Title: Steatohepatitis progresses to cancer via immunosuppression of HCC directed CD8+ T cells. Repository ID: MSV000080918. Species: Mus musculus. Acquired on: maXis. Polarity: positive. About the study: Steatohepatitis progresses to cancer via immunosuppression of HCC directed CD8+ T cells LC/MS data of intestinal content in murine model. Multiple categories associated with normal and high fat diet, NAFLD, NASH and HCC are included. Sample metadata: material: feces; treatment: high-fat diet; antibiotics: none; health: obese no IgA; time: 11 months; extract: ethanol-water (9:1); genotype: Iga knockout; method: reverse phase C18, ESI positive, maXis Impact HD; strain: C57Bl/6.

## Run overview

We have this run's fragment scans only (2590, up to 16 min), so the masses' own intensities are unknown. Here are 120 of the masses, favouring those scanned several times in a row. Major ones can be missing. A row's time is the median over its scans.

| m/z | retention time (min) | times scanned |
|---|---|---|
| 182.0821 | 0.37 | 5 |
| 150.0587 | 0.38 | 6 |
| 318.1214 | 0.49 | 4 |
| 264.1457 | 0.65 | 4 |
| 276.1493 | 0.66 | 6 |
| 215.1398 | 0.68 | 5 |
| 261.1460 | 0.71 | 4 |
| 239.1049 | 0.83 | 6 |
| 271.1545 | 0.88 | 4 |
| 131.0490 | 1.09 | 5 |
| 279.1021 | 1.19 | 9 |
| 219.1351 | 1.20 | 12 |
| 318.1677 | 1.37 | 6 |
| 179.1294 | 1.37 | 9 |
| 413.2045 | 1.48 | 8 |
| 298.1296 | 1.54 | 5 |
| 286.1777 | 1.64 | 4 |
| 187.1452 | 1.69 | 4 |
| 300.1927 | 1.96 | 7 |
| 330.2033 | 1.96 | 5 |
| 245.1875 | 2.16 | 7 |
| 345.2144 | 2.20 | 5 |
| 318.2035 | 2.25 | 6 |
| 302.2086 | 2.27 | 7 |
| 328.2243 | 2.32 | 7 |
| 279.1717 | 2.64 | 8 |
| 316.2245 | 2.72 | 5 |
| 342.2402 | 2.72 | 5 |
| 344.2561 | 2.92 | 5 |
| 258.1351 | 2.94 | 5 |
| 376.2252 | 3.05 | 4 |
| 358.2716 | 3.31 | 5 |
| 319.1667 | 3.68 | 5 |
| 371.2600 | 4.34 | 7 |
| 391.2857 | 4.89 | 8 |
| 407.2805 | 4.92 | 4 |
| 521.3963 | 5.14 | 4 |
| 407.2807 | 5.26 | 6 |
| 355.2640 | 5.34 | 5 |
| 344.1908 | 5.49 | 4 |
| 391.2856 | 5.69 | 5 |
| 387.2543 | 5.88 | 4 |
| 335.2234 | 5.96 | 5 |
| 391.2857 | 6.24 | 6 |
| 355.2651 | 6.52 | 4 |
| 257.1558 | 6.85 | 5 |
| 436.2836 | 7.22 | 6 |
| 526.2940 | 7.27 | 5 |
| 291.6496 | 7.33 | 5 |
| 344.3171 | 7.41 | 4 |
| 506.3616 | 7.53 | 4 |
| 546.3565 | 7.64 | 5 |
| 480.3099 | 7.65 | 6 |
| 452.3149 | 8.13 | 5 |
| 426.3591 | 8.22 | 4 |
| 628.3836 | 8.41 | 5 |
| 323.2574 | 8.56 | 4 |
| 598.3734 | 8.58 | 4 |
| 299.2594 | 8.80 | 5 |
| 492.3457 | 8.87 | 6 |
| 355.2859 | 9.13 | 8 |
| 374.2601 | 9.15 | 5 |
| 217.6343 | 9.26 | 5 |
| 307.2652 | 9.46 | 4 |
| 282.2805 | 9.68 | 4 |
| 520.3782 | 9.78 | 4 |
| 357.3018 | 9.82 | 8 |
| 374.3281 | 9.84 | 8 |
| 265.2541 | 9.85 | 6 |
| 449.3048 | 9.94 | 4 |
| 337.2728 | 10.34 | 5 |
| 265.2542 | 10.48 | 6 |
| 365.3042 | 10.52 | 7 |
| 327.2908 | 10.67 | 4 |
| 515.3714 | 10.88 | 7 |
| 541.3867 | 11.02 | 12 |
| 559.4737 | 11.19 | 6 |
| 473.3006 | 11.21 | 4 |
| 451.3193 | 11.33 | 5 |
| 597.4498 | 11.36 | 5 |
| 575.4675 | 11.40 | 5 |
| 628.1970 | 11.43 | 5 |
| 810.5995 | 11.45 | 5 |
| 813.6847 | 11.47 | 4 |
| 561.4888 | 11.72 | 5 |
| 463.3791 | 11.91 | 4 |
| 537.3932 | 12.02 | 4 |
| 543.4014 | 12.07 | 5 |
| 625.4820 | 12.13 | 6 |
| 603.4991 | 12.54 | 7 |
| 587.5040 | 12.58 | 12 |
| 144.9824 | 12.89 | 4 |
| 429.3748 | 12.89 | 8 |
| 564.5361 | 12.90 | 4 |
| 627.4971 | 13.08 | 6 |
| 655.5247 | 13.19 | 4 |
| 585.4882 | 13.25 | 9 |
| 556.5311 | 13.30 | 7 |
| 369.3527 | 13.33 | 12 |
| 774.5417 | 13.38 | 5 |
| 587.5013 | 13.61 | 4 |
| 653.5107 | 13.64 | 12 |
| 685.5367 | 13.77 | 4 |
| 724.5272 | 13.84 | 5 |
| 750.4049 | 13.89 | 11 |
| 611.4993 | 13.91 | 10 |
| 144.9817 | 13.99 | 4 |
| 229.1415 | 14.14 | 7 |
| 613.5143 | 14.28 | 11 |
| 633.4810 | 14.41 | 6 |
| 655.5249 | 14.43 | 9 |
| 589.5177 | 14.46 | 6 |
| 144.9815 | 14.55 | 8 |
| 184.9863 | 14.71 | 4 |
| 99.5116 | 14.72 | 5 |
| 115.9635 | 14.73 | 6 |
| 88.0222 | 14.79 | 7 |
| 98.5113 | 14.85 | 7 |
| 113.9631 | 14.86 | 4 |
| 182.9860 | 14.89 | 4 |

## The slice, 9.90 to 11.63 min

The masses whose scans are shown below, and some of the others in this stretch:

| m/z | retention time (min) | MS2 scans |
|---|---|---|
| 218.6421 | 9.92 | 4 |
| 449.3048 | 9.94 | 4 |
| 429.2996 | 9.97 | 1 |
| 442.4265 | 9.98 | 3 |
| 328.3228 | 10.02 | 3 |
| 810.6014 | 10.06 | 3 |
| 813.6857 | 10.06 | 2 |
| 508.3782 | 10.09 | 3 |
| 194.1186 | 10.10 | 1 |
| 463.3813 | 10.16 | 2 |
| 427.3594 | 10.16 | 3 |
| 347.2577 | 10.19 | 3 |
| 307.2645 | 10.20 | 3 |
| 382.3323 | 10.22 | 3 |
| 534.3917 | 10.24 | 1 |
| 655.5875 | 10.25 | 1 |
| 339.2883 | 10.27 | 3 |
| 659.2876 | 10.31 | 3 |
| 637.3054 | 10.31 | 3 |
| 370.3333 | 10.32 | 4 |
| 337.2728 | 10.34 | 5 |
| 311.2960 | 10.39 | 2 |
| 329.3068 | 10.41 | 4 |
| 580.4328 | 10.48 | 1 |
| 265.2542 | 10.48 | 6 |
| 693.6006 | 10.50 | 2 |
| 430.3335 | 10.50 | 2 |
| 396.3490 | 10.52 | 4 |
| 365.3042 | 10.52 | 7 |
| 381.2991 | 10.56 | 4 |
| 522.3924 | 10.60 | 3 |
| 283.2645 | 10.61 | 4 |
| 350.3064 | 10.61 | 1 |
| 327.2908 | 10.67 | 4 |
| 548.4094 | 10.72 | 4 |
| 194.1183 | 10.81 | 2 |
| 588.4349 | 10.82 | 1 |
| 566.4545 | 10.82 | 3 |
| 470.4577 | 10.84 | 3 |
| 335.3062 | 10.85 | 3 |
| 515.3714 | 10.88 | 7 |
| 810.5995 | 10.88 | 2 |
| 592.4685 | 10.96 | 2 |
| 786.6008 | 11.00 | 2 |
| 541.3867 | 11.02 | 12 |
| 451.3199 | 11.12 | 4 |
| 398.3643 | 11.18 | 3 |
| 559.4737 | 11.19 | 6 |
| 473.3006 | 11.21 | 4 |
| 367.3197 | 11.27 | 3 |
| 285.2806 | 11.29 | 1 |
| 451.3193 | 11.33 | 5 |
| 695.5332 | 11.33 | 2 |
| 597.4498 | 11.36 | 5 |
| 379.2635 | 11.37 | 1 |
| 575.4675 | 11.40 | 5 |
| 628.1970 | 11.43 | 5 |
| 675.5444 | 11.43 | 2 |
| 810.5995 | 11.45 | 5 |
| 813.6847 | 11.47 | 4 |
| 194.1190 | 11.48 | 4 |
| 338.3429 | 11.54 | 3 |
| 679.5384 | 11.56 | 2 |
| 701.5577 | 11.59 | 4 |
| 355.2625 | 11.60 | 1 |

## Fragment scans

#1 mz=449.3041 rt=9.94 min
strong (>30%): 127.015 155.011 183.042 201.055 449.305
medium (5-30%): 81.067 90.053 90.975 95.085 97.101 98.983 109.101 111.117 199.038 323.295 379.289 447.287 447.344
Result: Best ion formula, uncertain: C23H46O6P+. Confidence 0.58.
Chance of each structure for C23H45O6P [M+H]+: CCCCCC=CCC=CCCCCCCCCOCC(O)COP(=O)(O)OCC (in silico) (10%) | CCCCCCCCC=CCCCCCCCC1OCC(COP(=O)(OC)OC)O1 (5%) | not listed (85%)
Annotated peaks: 95.085: C7H11+ | 97.101: C7H13+ | 109.101: C8H13+ | 111.117: C8H15+ | 127.015: C2H8O4P+ | 155.011: C3H8O5P+ | 183.042: C5H12O5P+ | 323.295: C21H39O2+ (loss of C2H7O4P) | 449.305: precursor

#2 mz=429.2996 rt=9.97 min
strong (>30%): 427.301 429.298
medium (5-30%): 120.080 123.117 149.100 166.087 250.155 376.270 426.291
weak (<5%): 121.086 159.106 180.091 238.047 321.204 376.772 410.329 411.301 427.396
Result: Low-mass fragments fit 123.117 C9H15+.

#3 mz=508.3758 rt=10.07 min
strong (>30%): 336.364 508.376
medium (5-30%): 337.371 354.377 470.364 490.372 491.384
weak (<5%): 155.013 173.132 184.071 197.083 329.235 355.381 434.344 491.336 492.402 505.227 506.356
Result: Best ion formula, uncertain: C26H55NO6P+. Confidence 0.82.
Annotated peaks: 173.132: C13H17+ | 336.364: C23H46N+ (loss of C3H9O6P) | 470.364: C23H53NO6P+ (loss of C3H2) | 508.376: precursor

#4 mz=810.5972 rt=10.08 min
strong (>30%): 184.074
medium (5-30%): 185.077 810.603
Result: C46H85NO8P+; most likely C46H84NO8P as [M+H]+. No structure assigned. Confidence 0.97. Class: Glycerophospholipids.
Annotated peaks: 184.074: C5H15NO4P+ | 810.603: precursor

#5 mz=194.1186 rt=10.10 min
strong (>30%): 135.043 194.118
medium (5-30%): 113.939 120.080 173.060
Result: C11H16NO2+; most likely C11H15NO2 as [M+H]+. No structure assigned. Confidence 0.93.
Chance of each structure for C11H15NO2 [M+H]+: CNC(C)Cc1cccc(C(=O)O)c1 (in silico) (11%) | 1,3-Benzodioxolylbutanamine, CCC(N)Cc1ccc2c(c1)OCO2 (4%) | N-(1,3-benzodioxol-5-ylmethyl)propan-2-amine, CC(C)NCc1ccc2c(c1)OCO2 (3%) | not listed (82%)
Annotated peaks: 120.080: C8H10N+ (loss of C3H6O2) | 135.043: C8H7O2+ (loss of C3H9N) | 194.118: precursor

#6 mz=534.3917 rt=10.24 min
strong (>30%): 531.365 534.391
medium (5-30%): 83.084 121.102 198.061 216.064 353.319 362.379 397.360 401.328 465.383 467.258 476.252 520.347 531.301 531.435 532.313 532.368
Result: Candidate ion formulas, none certain: C28H57NO6P+ 0.12. Low-mass fragments fit 121.102 C9H13+.

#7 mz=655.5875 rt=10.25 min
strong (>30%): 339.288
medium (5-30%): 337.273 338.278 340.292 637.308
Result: The ion is C38H80NaO6+. Confidence 0.91.

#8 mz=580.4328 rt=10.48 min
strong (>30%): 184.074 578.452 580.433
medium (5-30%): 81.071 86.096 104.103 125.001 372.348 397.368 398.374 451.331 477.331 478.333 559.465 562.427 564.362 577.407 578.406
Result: Likely the lipid LPC 22:0 (C30H62NO7P, [M+H]+). Confidence 0.75.
Annotated peaks: 81.071: C6H9+ | 86.096: C5H12N+ | 125.001: C2H6O4P+ | 184.074: C5H15NO4P+ | 372.348: C22H46NO3+ | 397.368: C25H49O3+ (loss of C5H14NO4P) | 451.331: C27H48O3P+ | 477.331: C25H50O6P+ (loss of C5H13NO) | 478.333: C24H49NO6P+ (loss of C6H14O) | 562.427: C30H61NO6P+ (loss of H2O) | 580.433: precursor

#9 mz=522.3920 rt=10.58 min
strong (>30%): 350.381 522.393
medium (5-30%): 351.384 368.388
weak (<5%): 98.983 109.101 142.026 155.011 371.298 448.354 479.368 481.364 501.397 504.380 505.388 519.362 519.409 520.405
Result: Likely the lipid LPE O-22:1 (C27H56NO6P, [M+H]+). Confidence 0.82.
Annotated peaks: 98.983: H4O4P+ | 109.101: C8H13+ | 142.026: C2H9NO4P+ | 155.011: C3H8O5P+ | 350.381: C24H48N+ (loss of C3H9O6P) | 368.388: C24H50NO+ (loss of C3H7O5P) | 448.354: C24H51NO4P+ (loss of C3H6O2) | 481.364: C25H54O6P+ (loss of C2H3N) | 504.380: C27H55NO5P+ (loss of H2O) | 522.393: precursor

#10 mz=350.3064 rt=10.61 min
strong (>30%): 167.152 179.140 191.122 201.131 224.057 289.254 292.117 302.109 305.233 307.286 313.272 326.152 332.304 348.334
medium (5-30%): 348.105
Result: Best ion formula, uncertain: C22H40NO2+. This scan alone may not settle the call.

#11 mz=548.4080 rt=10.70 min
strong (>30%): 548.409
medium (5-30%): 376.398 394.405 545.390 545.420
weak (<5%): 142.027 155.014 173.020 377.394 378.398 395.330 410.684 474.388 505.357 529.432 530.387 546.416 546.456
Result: Best ion formula, uncertain: C29H59NO6P+. This scan alone may not settle the call.

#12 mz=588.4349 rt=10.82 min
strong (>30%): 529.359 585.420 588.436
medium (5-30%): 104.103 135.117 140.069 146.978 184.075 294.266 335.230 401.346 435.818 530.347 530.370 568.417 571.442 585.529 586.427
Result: The ion is C30H64NNaO6P+. Another ion of the same compound would help confirm this.

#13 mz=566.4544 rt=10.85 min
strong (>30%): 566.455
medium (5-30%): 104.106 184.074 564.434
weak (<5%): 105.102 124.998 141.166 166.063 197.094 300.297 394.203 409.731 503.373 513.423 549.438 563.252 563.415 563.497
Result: Likely the lipid LPC O-22:0 (C30H64NO6P, [M+H]+). Confidence 0.75.
Annotated peaks: 104.106: C5H14NO+ | 166.063: C5H13NO3P+ | 197.094: C7H18O4P+ | 566.455: precursor

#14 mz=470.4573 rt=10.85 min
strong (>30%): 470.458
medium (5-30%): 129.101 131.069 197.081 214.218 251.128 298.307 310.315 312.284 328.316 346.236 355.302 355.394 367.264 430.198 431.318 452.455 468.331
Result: Best ion formula, uncertain: C29H60NO3+. This scan alone may not settle the call.

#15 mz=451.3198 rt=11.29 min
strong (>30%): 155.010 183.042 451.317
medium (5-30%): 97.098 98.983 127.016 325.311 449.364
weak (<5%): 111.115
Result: Candidate ion formulas, none certain: C28H44NaO3+ 0.08.

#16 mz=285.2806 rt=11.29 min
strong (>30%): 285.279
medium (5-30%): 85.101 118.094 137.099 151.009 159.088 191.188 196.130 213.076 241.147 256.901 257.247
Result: Best ion formula, uncertain: C18H37O2+. This scan alone may not settle the call.

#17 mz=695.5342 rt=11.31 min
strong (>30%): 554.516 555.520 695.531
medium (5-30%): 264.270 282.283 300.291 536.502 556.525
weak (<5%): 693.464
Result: Tentatively the lipid PE 31:0 (C36H72NO8P, [M+NH4]+). This scan alone may not settle the call. Confidence 0.63.
Annotated peaks: 264.270: C18H34N+ | 300.291: C18H38NO2+ | 536.502: C34H66NO3+ | 554.516: C34H68NO4+ (loss of C2H8NO4P) | 695.531: precursor

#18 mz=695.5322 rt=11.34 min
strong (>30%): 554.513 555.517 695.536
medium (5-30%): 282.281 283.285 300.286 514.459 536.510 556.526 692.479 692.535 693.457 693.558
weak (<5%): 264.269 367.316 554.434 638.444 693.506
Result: Best ion formula, uncertain: C36H76N2O8P+. This scan alone may not settle the call. Confidence 0.50.
Annotated peaks: 264.269: C18H34N+ | 282.281: C18H36NO+ | 554.513: C34H68NO4+ (loss of C2H8NO4P) | 695.536: precursor

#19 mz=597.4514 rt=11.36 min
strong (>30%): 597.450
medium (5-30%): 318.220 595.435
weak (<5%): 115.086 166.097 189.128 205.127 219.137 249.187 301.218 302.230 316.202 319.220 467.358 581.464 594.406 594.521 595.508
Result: Best ion formula, uncertain: C38H61O5+. This scan alone may not settle the call.

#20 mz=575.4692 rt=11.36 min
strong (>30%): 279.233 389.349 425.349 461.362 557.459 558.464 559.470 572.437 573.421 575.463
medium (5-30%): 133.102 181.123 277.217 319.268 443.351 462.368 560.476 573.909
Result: Best ion formula, uncertain: C36H63O5+.

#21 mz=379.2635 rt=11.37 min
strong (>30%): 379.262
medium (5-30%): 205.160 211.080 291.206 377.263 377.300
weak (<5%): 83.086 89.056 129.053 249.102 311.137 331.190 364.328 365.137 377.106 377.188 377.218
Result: The ion is C24H36NaO2+. Another ion of the same compound would help confirm this.

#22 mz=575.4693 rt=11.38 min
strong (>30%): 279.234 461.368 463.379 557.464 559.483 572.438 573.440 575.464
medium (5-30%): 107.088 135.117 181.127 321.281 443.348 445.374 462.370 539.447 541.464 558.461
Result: Best ion formula, uncertain: C36H63O5+.

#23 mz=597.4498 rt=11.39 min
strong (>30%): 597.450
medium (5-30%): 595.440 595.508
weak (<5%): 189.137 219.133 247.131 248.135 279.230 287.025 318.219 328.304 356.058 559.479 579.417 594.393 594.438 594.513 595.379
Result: Best ion formula, uncertain: C38H61O5+. This scan alone may not settle the call.

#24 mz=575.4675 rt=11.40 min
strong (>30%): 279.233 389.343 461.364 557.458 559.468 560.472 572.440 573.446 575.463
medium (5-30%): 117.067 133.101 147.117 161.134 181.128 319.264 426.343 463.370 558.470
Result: Best ion formula, uncertain: C36H63O5+.

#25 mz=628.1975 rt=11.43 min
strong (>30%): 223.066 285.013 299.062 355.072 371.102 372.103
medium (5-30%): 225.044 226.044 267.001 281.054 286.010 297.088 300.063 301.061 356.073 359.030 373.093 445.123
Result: Likely siloxane background ion. Confidence 0.95.

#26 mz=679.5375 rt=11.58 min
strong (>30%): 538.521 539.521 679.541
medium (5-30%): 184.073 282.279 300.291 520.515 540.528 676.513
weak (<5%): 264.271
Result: Best ion formula, uncertain: C36H76N2O7P+. Confidence 0.90. Class: Organic phosphoric acids and derivatives.
Annotated peaks: 184.073: C5H15NO4P+ | 282.279: C18H36NO+ | 300.291: C18H38NO2+ | 538.521: C34H68NO3+ (loss of C2H8NO4P) | 679.541: precursor

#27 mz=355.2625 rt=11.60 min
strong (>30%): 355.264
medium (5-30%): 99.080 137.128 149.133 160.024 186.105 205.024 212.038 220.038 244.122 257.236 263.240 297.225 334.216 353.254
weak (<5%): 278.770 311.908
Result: Best ion formula, uncertain: C24H35O2+. This scan alone may not settle the call.

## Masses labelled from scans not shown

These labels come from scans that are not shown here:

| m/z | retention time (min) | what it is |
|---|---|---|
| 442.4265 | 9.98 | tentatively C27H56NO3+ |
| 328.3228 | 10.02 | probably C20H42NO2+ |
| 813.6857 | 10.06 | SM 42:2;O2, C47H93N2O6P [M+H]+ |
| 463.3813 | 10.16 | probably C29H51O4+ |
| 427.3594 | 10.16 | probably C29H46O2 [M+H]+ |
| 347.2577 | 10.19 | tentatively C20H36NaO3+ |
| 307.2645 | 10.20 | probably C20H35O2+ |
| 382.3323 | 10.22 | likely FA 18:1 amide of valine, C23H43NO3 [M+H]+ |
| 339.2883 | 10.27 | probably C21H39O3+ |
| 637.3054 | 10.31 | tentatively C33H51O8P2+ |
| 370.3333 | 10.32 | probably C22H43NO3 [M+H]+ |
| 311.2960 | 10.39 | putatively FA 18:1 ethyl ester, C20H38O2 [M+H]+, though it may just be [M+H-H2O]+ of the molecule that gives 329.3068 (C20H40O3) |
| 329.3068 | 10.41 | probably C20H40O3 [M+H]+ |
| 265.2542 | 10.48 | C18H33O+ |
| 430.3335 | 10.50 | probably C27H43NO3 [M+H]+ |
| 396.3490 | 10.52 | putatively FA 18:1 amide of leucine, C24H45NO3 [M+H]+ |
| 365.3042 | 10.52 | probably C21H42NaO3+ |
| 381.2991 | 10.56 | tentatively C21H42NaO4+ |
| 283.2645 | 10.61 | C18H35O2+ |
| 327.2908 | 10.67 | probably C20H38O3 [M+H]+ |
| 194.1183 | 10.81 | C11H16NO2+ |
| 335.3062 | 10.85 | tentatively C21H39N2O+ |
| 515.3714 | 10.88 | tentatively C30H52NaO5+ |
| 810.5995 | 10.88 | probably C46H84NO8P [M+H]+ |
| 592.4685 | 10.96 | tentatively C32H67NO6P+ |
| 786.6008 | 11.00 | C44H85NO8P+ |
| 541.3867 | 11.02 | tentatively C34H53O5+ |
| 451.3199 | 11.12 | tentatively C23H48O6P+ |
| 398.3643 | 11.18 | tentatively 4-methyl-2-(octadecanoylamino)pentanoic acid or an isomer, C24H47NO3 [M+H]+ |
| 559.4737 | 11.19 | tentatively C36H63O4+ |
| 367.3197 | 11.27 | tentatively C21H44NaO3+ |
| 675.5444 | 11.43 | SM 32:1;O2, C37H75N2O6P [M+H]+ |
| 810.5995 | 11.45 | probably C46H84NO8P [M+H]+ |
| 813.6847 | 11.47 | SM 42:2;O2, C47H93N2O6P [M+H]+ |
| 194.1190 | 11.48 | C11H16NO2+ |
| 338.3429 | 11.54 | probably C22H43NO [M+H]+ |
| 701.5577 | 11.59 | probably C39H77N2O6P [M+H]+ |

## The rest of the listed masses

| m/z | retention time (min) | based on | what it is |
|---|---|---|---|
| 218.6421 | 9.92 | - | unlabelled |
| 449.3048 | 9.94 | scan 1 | tentatively C23H46O6P+ |
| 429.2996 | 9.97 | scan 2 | unlabelled |
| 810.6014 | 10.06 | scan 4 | probably C46H84NO8P [M+H]+ |
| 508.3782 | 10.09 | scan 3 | tentatively C26H55NO6P+ |
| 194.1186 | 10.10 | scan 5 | probably C11H15NO2 [M+H]+ |
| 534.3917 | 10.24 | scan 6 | unlabelled |
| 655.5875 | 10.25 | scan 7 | C38H80NaO6+ |
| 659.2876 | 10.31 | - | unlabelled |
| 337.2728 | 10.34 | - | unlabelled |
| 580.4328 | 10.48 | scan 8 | likely LPC 22:0, C30H62NO7P [M+H]+ |
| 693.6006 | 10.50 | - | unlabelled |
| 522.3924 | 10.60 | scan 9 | likely LPE O-22:1, C27H56NO6P [M+H]+ |
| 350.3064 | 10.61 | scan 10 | tentatively C22H40NO2+ |
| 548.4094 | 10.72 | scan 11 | tentatively C29H59NO6P+ |
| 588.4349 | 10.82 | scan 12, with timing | probably [M+Na]+ of the molecule that gives 566.4545 (likely LPC O-22:0) |
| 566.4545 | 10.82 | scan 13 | likely LPC O-22:0, C30H64NO6P [M+H]+ |
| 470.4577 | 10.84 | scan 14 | tentatively C29H60NO3+ |
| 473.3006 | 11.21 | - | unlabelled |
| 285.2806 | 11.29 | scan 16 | tentatively C18H37O2+ |
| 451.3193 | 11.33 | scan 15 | unlabelled |
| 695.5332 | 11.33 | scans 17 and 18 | tentatively PE 31:0, C36H72NO8P [M+NH4]+ |
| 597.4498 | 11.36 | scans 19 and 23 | tentatively C38H61O5+ |
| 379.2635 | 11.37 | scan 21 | probably C24H36NaO2+ |
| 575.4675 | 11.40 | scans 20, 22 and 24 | tentatively C36H63O5+ |
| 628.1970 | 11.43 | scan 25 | probably a siloxane background ion |
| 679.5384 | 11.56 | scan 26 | tentatively C36H76N2O7P+ |
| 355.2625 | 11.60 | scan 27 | tentatively C24H35O2+ |

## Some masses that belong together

- At 10.82 min, 2 masses probably come from one molecule, likely LPC O-22:0 (C30H64NO6P): 566.4545 [M+H]+ and 588.4349 [M+Na]+.